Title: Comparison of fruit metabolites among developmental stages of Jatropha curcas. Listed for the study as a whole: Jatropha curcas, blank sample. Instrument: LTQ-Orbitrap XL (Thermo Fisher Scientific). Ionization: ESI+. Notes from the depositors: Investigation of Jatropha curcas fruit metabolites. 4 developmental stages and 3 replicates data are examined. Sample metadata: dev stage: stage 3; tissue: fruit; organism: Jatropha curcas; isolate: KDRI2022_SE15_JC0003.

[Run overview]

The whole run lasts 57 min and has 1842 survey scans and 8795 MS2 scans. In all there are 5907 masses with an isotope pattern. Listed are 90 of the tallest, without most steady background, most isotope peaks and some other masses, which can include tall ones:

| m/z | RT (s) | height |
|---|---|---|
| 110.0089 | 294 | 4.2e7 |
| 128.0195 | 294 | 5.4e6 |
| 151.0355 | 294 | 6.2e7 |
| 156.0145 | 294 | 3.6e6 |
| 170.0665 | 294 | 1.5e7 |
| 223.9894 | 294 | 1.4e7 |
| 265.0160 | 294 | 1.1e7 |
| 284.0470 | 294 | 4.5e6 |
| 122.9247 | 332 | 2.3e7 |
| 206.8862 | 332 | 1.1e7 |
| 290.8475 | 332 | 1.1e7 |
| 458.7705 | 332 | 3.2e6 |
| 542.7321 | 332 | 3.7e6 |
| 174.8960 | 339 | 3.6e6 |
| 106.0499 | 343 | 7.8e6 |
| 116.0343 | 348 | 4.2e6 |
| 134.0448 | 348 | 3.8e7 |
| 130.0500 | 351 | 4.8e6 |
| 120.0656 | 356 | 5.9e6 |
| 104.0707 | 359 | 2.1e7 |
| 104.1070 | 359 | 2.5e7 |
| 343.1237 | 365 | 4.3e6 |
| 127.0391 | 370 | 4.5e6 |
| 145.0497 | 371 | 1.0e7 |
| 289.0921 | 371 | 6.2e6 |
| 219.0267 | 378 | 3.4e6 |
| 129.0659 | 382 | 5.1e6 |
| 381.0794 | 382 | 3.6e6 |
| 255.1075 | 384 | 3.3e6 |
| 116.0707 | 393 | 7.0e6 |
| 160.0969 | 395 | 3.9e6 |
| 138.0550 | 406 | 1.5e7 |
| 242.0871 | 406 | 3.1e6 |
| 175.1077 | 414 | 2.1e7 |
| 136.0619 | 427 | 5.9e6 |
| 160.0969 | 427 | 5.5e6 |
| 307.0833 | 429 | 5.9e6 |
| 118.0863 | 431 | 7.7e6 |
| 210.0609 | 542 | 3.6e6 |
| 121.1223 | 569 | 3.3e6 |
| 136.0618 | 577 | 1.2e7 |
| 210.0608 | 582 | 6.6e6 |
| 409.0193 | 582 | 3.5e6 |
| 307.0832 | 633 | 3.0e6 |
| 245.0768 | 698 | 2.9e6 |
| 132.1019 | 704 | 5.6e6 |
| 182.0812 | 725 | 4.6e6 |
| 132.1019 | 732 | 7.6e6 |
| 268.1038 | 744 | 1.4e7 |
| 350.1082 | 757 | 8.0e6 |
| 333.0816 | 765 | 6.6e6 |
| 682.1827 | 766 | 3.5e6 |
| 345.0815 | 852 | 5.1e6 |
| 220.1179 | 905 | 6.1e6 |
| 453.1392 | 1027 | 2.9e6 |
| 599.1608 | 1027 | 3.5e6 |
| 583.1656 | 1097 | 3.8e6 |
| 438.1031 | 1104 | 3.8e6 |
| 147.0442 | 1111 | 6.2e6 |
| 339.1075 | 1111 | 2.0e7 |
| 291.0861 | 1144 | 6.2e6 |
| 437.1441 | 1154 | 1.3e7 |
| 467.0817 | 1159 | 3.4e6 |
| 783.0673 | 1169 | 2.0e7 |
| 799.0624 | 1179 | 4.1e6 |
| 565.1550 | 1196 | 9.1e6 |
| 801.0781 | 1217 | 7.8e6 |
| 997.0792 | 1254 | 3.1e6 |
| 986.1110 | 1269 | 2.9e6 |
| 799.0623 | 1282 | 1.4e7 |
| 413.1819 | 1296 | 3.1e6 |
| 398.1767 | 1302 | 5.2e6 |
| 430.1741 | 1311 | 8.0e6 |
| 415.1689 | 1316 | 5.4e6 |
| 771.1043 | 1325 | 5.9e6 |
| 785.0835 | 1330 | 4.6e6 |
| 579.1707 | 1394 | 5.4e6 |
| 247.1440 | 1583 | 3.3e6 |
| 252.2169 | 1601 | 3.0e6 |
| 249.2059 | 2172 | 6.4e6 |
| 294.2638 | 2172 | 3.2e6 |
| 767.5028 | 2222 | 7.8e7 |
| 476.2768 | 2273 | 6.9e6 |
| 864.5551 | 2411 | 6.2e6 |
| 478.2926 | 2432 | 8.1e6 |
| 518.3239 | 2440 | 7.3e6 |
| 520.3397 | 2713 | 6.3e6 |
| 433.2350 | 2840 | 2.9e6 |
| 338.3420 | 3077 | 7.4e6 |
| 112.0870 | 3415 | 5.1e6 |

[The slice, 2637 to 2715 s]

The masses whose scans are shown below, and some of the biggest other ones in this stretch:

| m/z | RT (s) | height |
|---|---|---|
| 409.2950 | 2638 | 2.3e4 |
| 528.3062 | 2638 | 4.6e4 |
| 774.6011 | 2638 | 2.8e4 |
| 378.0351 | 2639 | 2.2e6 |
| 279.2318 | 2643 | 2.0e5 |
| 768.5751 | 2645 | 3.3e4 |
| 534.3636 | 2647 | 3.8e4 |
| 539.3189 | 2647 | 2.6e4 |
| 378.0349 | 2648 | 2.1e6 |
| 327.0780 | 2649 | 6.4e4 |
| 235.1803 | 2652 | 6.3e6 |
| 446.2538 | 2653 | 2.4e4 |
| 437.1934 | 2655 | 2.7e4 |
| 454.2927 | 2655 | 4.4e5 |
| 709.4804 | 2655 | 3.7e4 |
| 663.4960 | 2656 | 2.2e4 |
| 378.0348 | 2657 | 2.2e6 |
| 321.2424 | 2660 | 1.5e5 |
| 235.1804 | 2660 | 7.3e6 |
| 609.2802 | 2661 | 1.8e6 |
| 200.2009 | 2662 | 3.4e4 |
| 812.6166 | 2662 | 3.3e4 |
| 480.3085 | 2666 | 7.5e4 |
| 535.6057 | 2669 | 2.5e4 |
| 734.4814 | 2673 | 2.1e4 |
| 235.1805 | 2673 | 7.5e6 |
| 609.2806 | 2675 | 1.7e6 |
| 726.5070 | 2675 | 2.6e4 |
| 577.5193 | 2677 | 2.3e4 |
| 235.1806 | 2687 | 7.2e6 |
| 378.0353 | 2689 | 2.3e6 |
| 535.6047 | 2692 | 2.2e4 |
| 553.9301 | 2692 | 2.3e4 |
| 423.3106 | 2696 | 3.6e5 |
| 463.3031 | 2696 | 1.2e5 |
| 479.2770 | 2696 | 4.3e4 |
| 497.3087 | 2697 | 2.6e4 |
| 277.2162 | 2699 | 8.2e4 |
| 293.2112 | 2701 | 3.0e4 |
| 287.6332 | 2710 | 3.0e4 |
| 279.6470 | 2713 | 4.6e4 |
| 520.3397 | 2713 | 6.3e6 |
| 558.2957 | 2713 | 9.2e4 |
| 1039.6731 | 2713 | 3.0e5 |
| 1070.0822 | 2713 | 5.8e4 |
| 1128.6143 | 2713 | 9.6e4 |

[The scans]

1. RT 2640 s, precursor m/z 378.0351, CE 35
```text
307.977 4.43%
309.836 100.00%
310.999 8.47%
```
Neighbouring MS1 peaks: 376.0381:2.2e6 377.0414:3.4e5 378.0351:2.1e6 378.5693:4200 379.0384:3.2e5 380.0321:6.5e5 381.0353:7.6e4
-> Likely inorganic or metal-containing ion. A better scan would help confirm this. (p = 0.78)

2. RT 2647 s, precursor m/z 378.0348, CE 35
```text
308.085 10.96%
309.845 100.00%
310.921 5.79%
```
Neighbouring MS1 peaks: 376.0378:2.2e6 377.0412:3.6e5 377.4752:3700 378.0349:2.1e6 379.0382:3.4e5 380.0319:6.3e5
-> Likely inorganic or metal-containing ion. A better scan would help confirm this. (p = 0.78)

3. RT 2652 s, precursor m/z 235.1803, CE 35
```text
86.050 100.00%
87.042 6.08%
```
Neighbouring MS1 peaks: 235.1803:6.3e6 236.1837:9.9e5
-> Tentative composition C14H23N2O+. Much of the strong signal is not assigned to this ion.

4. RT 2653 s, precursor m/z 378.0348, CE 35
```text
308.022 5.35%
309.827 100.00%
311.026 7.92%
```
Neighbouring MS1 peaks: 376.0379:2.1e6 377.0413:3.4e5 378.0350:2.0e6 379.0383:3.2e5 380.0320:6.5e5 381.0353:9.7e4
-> Likely inorganic or metal-containing ion. A better scan would help confirm this. (p = 0.78)

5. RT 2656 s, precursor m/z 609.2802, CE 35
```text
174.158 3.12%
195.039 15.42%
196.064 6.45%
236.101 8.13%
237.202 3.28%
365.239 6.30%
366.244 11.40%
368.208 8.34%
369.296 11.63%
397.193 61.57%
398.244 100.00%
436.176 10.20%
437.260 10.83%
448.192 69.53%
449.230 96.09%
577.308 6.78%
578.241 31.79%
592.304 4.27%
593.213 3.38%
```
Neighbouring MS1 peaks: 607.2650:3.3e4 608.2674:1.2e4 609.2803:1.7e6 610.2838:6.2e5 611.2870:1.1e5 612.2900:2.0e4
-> Tentatively Reserpine, COC(=O)C1C2CC3c4[nH]c5cc(OC)ccc5c4CCN3CC2CC(OC(=O)c2cc(OC)c(OC)c(OC)c2)C1OC (C33H40N2O9, [M+H]+). A better scan would help confirm this. (p = 0.52).
Annotated peaks:
- 195.039 C8H7N2O4+
- 366.244 C24H32NO2+
- 368.208 C19H30NO6+
- 436.176 C25H26NO6+
- 437.260 C30H33N2O+
- 448.192 C30H26NO3+
- 578.241 C32H36NO9+
Possible structures for C33H40N2O9 [M+H]+ (probability):
- 52% Reserpine, COC(=O)C1C2CC3c4[nH]c5cc(OC)ccc5c4CCN3CC2CC(OC(=O)c2cc(OC)c(OC)c(OC)c2)C1OC
- 15% Methoserpidine, COC(=O)C1C2CC3c4[nH]c5ccc(OC)cc5c4CCN3CC2CC(OC(=O)c2cc(OC)c(OC)c(OC)c2)C1OC
- 33% none of these

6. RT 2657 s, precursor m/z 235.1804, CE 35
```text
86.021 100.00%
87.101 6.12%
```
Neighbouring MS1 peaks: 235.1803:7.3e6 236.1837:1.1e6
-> Tentative composition C14H23N2O+. Much of the strong signal is not assigned to this ion.

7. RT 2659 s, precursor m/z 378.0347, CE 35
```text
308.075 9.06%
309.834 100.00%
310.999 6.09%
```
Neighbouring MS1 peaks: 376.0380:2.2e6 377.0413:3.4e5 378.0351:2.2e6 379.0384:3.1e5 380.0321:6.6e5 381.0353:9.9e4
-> Likely inorganic or metal-containing ion. A better scan would help confirm this. (p = 0.78)

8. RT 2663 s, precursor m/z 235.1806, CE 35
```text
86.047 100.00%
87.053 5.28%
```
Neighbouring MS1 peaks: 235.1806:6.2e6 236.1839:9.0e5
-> Tentative composition C14H23N2O+. (p = 0.67)

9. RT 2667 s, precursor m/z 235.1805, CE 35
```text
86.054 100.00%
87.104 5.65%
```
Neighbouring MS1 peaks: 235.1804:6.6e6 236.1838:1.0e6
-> Tentative composition C14H23N2O+. Much of the strong signal is not assigned to this ion.

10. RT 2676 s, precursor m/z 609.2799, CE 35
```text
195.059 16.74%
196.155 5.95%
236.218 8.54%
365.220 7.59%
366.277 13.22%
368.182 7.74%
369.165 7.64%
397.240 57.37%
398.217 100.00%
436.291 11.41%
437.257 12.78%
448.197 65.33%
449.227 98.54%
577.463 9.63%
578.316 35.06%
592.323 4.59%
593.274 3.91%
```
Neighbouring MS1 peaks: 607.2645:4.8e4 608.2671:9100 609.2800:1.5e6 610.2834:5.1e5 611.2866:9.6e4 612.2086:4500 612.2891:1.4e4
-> Tentatively Reserpine, COC(=O)C1C2CC3c4[nH]c5cc(OC)ccc5c4CCN3CC2CC(OC(=O)c2cc(OC)c(OC)c(OC)c2)C1OC (C33H40N2O9, [M+H]+). A better scan would help confirm this. (p = 0.52).
Annotated peaks:
- 369.165 C17H25N2O7+
- 398.217 C20H32NO7+
- 448.197 C23H30NO8+
- 449.227 C23H33N2O7+
Possible structures for C33H40N2O9 [M+H]+ (probability):
- 52% Reserpine, COC(=O)C1C2CC3c4[nH]c5cc(OC)ccc5c4CCN3CC2CC(OC(=O)c2cc(OC)c(OC)c(OC)c2)C1OC
- 12% Methoserpidine, COC(=O)C1C2CC3c4[nH]c5ccc(OC)cc5c4CCN3CC2CC(OC(=O)c2cc(OC)c(OC)c(OC)c2)C1OC
- 36% none of these

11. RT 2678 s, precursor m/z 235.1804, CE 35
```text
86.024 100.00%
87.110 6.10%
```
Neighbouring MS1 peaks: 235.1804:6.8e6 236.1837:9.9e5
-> Tentative composition C14H23N2O+. Much of the strong signal is not assigned to this ion.

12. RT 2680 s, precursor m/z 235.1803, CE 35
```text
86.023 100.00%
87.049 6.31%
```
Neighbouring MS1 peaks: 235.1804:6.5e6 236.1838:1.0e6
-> Tentative composition C14H23N2O+. Much of the strong signal is not assigned to this ion.

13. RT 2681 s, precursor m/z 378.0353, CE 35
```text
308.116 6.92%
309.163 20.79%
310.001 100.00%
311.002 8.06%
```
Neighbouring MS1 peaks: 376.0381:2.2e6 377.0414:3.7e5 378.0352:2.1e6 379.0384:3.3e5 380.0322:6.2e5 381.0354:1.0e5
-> Likely inorganic or metal-containing ion. A better scan would help confirm this. (p = 0.78)

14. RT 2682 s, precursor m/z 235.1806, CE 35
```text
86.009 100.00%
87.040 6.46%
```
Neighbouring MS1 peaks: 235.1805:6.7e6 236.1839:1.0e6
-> Tentative composition C14H23N2O+. Much of the strong signal is not assigned to this ion.

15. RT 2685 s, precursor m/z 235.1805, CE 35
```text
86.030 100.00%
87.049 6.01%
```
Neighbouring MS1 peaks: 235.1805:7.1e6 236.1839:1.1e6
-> Tentative composition C14H23N2O+. Much of the strong signal is not assigned to this ion.

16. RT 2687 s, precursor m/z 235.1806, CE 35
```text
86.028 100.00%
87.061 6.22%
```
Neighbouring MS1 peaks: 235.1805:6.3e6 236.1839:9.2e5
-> Tentative composition C14H23N2O+. Much of the strong signal is not assigned to this ion.

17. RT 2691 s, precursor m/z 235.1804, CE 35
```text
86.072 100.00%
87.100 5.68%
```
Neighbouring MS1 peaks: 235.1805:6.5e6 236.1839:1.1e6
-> Tentative composition C14H23N2O+. (p = 0.61)

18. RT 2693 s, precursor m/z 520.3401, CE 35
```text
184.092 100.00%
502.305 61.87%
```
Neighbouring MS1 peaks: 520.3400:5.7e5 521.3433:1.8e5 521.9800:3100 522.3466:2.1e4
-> Tentative composition C26H51NO7P+. A better scan would help confirm this. Much of the strong signal is not assigned to this ion.

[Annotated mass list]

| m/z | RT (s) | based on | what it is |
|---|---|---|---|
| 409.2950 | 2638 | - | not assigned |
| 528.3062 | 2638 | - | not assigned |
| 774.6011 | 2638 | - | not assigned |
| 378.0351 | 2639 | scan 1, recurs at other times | probably an inorganic or metal-containing ion (perhaps background, or a peak's tail) |
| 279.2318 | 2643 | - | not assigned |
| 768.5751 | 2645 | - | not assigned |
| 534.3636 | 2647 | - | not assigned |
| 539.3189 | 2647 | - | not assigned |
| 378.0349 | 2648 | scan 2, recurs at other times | probably an inorganic or metal-containing ion (perhaps background, or a peak's tail) |
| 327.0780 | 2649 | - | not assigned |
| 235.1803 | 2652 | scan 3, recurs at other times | tentatively C14H23N2O+ (the spectrum may be mixed) (perhaps background, or a peak's tail) |
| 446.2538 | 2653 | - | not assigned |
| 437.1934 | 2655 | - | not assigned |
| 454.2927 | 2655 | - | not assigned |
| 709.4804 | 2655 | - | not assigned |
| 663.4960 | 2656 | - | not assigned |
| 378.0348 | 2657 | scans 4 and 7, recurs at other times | probably an inorganic or metal-containing ion (perhaps background, or a peak's tail) |
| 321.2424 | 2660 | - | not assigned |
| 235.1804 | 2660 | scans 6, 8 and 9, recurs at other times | tentatively C14H23N2O+ (the spectrum may be mixed) (perhaps background, or a peak's tail) |
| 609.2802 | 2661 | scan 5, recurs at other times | tentatively Reserpine, C33H40N2O9 [M+H]+, often an added standard (perhaps background, or a peak's tail) |
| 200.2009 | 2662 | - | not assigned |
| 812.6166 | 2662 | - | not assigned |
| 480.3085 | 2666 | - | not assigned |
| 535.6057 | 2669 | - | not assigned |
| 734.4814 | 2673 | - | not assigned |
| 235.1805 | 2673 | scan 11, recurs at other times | tentatively C14H23N2O+ (the spectrum may be mixed) (perhaps background, or a peak's tail) |
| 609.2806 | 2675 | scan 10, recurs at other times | tentatively Reserpine, C33H40N2O9 [M+H]+, often an added standard (perhaps background, or a peak's tail) |
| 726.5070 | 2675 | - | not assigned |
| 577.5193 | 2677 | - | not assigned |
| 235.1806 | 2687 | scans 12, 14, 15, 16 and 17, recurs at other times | tentatively C14H23N2O+ (the spectrum may be mixed) (perhaps background, or a peak's tail) |
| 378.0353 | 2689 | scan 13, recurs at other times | probably an inorganic or metal-containing ion (perhaps background, or a peak's tail) |
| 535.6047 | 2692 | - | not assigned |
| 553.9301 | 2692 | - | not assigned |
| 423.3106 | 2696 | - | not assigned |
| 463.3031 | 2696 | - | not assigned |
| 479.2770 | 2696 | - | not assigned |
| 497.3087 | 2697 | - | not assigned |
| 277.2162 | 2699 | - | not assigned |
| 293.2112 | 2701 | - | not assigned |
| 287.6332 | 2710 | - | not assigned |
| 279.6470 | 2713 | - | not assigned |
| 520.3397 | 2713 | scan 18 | tentatively C26H51NO7P+ (the spectrum may be mixed), which with 558.2957 and 1039.6731 fits [M+H]+ of C26H50NO7P |
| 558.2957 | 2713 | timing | probably [M+K]+ of the molecule that gives 520.3397 (tentatively C26H50NO7P) |
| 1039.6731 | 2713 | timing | probably [2M+H]+ of the molecule that gives 520.3397 (tentatively C26H50NO7P) |
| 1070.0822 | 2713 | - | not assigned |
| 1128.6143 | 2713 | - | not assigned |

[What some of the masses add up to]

- At 2713 s, 3 masses probably come from one molecule, C26H50NO7P: 520.3397 [M+H]+, 558.2957 [M+K]+ and 1039.6731 [2M+H]+.